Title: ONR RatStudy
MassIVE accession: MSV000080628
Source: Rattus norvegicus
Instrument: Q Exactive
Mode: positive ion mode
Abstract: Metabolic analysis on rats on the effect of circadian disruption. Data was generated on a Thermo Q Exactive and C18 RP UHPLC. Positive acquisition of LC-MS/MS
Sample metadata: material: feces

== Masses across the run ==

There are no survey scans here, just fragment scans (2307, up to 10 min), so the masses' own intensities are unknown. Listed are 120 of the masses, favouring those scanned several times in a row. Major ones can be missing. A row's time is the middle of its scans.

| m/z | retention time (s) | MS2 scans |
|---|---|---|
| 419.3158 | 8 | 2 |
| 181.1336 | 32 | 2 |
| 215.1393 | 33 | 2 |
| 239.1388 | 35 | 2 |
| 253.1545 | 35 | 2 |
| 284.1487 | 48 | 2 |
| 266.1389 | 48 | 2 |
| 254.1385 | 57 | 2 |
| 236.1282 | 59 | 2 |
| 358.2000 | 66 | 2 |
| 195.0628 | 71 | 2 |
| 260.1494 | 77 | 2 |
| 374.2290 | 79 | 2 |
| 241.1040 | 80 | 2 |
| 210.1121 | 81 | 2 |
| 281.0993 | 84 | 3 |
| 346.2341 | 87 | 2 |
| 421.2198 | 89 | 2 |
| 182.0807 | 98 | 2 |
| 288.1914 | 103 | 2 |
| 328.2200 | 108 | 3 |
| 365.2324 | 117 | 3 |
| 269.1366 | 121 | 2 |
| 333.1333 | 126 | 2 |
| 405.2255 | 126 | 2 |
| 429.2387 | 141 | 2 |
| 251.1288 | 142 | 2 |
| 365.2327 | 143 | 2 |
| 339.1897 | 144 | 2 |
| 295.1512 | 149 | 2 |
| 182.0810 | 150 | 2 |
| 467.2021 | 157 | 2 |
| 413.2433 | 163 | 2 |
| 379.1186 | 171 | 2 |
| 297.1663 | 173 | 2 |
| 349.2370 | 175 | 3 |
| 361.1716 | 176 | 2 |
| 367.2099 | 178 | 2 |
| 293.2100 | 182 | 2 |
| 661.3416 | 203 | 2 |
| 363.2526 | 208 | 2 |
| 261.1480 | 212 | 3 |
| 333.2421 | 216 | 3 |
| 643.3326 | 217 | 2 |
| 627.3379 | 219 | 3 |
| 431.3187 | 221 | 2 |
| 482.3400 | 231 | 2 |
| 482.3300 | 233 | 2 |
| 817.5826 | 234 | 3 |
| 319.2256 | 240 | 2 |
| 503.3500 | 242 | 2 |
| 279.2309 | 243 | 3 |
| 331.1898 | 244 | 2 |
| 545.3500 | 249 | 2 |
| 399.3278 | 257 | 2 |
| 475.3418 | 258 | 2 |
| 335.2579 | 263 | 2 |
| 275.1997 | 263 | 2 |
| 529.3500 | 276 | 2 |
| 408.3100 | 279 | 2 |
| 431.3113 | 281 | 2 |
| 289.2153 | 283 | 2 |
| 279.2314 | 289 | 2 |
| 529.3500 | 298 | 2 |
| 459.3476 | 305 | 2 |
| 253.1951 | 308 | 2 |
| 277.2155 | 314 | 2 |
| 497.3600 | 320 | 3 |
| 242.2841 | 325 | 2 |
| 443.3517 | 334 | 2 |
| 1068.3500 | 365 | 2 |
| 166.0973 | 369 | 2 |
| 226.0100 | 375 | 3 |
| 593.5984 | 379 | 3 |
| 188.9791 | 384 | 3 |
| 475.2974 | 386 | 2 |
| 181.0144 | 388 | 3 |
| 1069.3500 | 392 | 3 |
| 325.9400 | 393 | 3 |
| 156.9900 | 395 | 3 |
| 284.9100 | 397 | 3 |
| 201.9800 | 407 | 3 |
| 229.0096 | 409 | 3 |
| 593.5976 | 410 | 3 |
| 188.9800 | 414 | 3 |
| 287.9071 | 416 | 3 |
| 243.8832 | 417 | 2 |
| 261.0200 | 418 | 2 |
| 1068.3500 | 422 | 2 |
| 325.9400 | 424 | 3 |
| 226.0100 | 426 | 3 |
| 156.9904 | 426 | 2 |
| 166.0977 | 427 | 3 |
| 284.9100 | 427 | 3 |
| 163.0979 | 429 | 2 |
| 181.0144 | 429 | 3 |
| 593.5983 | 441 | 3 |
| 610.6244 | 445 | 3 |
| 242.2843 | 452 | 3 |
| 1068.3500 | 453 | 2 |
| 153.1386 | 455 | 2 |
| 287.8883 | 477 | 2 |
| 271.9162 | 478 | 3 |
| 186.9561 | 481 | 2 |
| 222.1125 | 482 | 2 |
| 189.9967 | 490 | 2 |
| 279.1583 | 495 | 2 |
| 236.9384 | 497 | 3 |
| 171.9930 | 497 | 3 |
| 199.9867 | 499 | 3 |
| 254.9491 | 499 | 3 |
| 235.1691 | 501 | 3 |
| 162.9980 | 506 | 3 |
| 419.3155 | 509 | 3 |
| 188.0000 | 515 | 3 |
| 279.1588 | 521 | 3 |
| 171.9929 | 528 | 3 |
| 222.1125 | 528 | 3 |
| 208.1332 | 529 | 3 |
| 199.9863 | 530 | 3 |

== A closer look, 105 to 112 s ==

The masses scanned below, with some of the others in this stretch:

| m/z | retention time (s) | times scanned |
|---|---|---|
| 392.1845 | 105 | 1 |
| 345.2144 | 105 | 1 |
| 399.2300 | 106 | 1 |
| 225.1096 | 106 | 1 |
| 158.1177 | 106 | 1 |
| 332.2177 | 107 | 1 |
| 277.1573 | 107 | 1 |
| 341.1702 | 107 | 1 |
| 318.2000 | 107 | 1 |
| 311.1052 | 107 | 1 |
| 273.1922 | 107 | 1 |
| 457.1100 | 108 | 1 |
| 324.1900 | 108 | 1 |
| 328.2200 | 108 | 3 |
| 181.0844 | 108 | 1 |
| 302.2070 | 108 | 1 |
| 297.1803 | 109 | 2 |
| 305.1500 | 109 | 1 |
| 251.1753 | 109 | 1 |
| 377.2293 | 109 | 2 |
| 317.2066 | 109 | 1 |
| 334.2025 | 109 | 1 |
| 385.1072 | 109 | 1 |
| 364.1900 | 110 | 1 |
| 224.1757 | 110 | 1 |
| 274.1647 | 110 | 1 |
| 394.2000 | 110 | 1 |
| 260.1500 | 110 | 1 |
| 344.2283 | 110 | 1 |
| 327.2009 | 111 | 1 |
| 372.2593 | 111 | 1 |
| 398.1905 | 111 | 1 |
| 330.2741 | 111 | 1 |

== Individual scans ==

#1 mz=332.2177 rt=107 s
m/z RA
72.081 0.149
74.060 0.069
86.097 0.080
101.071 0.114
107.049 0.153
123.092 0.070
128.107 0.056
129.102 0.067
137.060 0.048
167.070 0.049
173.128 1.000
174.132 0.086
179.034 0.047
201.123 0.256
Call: Ion C15H30N3O5+, likely [M+H]+ of C15H29N3O5; structure open.
Ranked candidates for C15H29N3O5 [M+H]+: Thr-Val-Leu, CC(C)CC(NC(=O)C(NC(=O)C(N)C(C)O)C(C)C)C(=O)O: 20%; Thr-Val-Ile, CCC(C)C(NC(=O)C(NC(=O)C(N)C(C)O)C(C)C)C(=O)O: 14%; none of these: 66%

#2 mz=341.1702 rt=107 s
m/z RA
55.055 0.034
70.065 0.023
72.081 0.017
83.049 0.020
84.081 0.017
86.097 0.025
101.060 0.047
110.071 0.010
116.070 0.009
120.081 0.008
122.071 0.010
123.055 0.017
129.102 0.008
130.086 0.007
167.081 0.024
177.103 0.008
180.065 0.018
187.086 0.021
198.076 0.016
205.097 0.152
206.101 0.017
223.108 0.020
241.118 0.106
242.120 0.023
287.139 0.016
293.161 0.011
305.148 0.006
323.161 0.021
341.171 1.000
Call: Mass differences fit H2O to 323.161, 3 H2O to 287.139. Assigned ions: 241.118 C11H17N2O4+, 205.097 C11H13N2O2+, 101.060 C5H9O2+, 55.055 C4H7+. Ion C16H25N2O6+, likely [M+H]+ of C16H24N2O6; structure open.

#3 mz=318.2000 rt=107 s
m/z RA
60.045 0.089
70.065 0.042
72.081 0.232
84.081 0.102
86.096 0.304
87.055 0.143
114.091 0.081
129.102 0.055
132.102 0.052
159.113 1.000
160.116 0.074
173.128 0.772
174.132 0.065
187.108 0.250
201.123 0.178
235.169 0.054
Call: Ion C14H28N3O5+, likely [M+H]+ of C14H27N3O5; structure open. Class: Carboxylic acids and derivatives.
Ranked candidates for C14H27N3O5 [M+H]+: Ser-Val-Ile, CCC(C)C(NC(=O)C(NC(=O)C(N)CO)C(C)C)C(=O)O: 20%; Ser-Val-Leu, CC(C)CC(NC(=O)C(NC(=O)C(N)CO)C(C)C)C(=O)O: 15%; Ser-Leu-Val, CC(C)CC(NC(=O)C(N)CO)C(=O)NC(C(=O)O)C(C)C: 7%; none of these: 58%

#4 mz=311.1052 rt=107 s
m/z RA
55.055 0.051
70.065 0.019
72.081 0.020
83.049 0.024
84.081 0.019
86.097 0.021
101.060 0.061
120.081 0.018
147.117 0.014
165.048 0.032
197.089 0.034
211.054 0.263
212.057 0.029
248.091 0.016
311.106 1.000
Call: Mass differences fit C6H10O4 to 165.048. Fragments with one fitting formula: 86.097 C5H12N+, 84.081 C5H10N+, 72.081 C4H10N+, 70.065 C4H8N+, 55.055 C4H7+. Formula candidates: C14H19N2O4S+, score 0.77. The first would be C14H18N2O4S as [M+H]+.

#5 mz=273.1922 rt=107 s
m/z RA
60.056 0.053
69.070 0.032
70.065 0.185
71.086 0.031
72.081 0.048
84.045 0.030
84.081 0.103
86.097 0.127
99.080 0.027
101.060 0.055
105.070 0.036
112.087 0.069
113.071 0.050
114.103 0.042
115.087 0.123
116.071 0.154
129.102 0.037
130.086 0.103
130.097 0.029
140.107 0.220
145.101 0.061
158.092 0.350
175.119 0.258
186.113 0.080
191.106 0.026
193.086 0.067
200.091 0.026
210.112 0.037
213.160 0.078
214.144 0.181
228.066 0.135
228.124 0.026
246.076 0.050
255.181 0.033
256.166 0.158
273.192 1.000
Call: Peaks explained: 175.119 C6H15N4O2+, 158.092 C6H12N3O2+, 140.107 C8H14NO+. Ion C12H25N4O3+, likely [M+H]+ of C12H24N4O3; structure open.

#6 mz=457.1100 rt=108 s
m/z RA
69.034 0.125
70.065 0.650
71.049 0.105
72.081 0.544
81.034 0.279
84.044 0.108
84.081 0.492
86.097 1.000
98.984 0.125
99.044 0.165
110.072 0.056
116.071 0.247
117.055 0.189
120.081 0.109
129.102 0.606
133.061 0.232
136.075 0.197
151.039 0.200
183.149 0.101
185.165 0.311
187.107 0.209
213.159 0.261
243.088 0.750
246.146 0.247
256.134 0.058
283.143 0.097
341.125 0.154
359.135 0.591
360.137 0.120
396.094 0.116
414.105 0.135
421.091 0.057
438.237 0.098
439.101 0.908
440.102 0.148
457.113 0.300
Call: Mass differences fit H2O to 439.101, HNCO to 414.105, H3PO4 to 359.135. Assigned ions: 439.101 C17H20N4O8P+, 129.102 C6H13N2O+, 86.097 C5H12N+, 70.065 C4H8N+. [M+H]+ of C17H21N4O9P, probably flavin mononucleotide, Cc1cc2nc3c(O)nc(=O)nc-3n(CC(O)C(O)C(O)COP(=O)(O)O)c2cc1C. Class: Pteridines and derivatives.
Ranked candidates for C17H21N4O9P [M+H]+: flavin mononucleotide, Cc1cc2nc3c(O)nc(=O)nc-3n(CC(O)C(O)C(O)COP(=O)(O)O)c2cc1C: 84%; Cc1cc2nc3c(=O)[nH]c(=O)nc-3n(CC(O)C(OP(=O)(O)O)C(O)CO)c2cc1C: 4%; none of these: 12%

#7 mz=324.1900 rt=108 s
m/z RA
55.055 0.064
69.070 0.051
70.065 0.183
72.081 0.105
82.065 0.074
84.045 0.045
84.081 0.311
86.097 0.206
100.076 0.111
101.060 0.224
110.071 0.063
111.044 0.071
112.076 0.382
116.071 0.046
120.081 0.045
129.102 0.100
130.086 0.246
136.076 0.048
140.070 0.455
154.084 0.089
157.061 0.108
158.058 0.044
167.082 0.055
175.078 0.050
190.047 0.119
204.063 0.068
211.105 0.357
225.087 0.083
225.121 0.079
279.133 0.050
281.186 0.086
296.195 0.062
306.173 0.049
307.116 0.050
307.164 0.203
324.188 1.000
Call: Mass differences fit NH3 to 307.164, CO to 296.195, HNCO to 281.186, C2H7N to 279.133. Ion formula probably C14H27N3NaO4+.

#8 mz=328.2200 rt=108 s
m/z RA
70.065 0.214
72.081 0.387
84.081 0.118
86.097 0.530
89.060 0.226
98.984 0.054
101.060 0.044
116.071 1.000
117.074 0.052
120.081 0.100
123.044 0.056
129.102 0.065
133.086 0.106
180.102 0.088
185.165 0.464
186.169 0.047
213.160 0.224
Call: Ion C16H30N3O4+, likely [M+H]+ of C16H29N3O4; structure open. Class: Carboxylic acids and derivatives.
Ranked candidates for C16H29N3O4 [M+H]+: Ile-Val-Pro, CCC(C)C(N)C(=O)NC(C(=O)N1CCCC1C(=O)O)C(C)C: 10%; Val-Ile-Pro, CCC(C)C(NC(=O)C(N)C(C)C)C(=O)N1CCCC1C(=O)O: 8%; Leu-Val-Pro, CC(C)CC(N)C(=O)NC(C(=O)N1CCCC1C(=O)O)C(C)C: 6%; Val-Leu-Pro, CC(C)CC(NC(=O)C(N)C(C)C)C(=O)N1CCCC1C(=O)O: 4%; none of these: 72%

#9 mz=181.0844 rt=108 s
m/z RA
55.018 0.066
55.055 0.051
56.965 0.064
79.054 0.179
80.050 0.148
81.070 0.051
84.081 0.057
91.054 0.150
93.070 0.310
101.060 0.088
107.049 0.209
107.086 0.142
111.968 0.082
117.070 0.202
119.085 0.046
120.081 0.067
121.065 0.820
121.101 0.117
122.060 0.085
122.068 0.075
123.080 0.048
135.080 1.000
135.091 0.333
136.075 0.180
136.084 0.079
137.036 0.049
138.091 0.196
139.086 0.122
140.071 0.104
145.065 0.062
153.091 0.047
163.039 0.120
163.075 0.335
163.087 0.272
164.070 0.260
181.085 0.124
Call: Mass differences fit H2O to 163.075. Ion formula probably C10H13O3+. This scan alone may not settle the call.

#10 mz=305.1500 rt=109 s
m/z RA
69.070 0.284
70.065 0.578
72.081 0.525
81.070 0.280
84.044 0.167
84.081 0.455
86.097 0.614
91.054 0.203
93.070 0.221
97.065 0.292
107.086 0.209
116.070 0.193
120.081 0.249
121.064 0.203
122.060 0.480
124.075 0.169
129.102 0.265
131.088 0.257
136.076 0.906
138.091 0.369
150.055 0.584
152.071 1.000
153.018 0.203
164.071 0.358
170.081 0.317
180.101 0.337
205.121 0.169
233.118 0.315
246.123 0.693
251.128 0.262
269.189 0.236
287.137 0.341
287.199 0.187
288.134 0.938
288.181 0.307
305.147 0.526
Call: Ion formula probably C16H21N2O4+.

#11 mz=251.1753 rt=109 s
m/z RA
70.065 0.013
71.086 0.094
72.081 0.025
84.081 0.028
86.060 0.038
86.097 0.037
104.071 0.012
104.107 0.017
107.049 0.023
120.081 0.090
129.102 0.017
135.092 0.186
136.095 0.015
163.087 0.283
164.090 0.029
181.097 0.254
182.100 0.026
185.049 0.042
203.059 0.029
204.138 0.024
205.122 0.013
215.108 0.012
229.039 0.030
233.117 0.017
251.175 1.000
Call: Assigned ions: 181.097 C9H13N2O2+, 163.087 C9H11N2O+. Ion C14H23N2O2+, likely [M+H]+ of C14H22N2O2; structure open.

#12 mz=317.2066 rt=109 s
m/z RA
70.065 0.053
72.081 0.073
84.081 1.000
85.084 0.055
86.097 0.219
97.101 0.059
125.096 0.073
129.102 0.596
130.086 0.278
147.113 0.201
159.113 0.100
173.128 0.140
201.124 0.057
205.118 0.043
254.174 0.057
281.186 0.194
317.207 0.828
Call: Assigned ions: 129.102 C6H13N2O+, 84.081 C5H10N+. Ion C15H29N2O5+, likely [M+H]+ of C15H28N2O5; structure open. Class: Carboxylic acids and derivatives.
Ranked candidates for C15H28N2O5 [M+H]+: 9-[[(1S)-5-amino-1-carboxypentyl]amino]-9-oxononanoic acid, NCCCCC(NC(=O)CCCCCCCC(=O)O)C(=O)O (in silico): 15%; 9-[[(5S)-5-amino-5-carboxypentyl]amino]-9-oxononanoic acid, NC(CCCCNC(=O)CCCCCCCC(=O)O)C(=O)O: 7%; none of these: 78%

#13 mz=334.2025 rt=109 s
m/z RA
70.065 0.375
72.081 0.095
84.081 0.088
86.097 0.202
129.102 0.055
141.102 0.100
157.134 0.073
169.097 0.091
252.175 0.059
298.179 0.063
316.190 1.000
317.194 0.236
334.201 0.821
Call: Mass differences fit H2O to 316.190. Tentatively Drotebanol, COc1ccc2c(c1OC)C13CCN(C)C(C2)C1(O)CCC(O)C3 (C19H27NO4, [M+H]+). Class: Phenanthrenes and derivatives.
Ranked candidates for C19H27NO4 [M+H]+: Drotebanol, COc1ccc2c(c1OC)C13CCN(C)C(C2)C1(O)CCC(O)C3: 70%; none of these: 30%

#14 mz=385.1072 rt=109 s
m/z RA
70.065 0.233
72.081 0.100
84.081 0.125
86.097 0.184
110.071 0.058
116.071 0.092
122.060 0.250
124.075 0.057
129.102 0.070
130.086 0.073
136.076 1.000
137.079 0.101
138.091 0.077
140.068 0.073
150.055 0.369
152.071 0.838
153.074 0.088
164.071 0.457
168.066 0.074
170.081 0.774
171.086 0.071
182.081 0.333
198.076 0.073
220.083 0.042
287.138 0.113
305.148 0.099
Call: Fragments with one fitting formula: 116.071 C5H10NO2+, 86.097 C5H12N+, 84.081 C5H10N+, 72.081 C4H10N+, 70.065 C4H8N+. Formula candidates: C16H21N2O7S+, score 0.20.

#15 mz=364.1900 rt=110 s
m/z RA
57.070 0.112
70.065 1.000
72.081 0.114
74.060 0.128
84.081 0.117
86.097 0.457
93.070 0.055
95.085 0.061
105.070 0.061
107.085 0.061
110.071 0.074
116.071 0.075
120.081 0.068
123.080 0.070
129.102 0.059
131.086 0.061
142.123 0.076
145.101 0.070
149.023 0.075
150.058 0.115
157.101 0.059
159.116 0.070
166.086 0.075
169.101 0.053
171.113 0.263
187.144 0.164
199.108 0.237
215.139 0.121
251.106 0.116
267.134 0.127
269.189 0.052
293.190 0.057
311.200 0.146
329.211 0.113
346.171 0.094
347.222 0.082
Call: Ion C15H30N3O5S+, likely [M+H]+ of C15H29N3O5S; structure open. This scan alone may not settle the call.

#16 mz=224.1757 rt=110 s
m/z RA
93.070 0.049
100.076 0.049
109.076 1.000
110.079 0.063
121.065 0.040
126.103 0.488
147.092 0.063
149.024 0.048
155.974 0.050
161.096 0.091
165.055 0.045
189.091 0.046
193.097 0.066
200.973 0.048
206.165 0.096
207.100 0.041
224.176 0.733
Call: Ion C12H22N3O+, likely [M+H]+ of C12H21N3O; structure open.

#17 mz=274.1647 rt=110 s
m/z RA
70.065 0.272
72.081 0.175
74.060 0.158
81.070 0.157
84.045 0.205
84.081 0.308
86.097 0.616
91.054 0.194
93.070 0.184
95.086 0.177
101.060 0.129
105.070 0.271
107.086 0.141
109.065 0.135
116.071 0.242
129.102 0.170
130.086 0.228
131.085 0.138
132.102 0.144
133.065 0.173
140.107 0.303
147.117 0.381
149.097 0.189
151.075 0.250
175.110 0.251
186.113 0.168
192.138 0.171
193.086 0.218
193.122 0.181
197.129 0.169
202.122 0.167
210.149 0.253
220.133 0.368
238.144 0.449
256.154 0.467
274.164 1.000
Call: Ion C13H24NO5+, likely [M+H]+ of C13H23NO5; structure open.

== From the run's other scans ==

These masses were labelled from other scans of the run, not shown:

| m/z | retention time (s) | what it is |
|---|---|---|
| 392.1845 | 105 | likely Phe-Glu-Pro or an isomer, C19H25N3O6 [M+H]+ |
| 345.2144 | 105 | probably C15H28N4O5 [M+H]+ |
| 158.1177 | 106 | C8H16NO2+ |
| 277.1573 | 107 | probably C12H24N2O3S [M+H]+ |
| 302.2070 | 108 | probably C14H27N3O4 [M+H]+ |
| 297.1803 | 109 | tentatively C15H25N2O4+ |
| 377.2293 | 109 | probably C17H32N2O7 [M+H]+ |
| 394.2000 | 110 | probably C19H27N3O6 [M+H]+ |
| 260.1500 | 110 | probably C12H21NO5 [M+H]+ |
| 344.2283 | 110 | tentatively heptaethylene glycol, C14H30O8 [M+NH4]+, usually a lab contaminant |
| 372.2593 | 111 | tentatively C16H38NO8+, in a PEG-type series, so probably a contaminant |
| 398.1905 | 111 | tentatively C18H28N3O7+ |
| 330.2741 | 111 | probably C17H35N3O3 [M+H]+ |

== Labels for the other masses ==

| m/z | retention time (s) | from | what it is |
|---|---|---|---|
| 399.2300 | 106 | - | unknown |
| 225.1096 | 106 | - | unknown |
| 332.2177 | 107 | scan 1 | probably C15H29N3O5 [M+H]+ |
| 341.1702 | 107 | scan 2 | probably C16H24N2O6 [M+H]+ |
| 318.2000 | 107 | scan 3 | probably C14H27N3O5 [M+H]+ |
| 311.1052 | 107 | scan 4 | unknown |
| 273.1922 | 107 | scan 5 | probably C12H24N4O3 [M+H]+ |
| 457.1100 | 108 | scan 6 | likely flavin mononucleotide, C17H21N4O9P [M+H]+ |
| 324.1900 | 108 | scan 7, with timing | probably [M+Na]+ of the molecule that gives 302.2070 (C14H27N3O4) |
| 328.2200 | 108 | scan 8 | probably C16H29N3O4 [M+H]+ |
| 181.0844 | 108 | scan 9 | tentatively C10H13O3+ |
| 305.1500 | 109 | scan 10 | tentatively C16H21N2O4+ |
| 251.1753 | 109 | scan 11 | probably C14H22N2O2 [M+H]+ |
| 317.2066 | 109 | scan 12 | probably C15H28N2O5 [M+H]+ |
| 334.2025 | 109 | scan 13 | tentatively Drotebanol, C19H27NO4 [M+H]+ |
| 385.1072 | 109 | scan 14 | unknown |
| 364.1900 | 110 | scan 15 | probably C15H29N3O5S [M+H]+ |
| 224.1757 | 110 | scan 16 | probably C12H21N3O [M+H]+ |
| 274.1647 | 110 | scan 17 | probably C13H23NO5 [M+H]+ |
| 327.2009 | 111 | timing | probably [M+H]+ of the molecule that gives 344.2283 (tentatively heptaethylene glycol), usually a lab contaminant |

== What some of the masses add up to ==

- At 108 s, 2 masses probably come from one molecule, C14H27N3O4: 302.2070 [M+H]+ and 324.1900 [M+Na]+.
- At 110 s, 2 masses probably come from one molecule, tentatively heptaethylene glycol (C14H30O8), usually a lab contaminant: 344.2283 [M+NH4]+ and 327.2009 [M+H]+.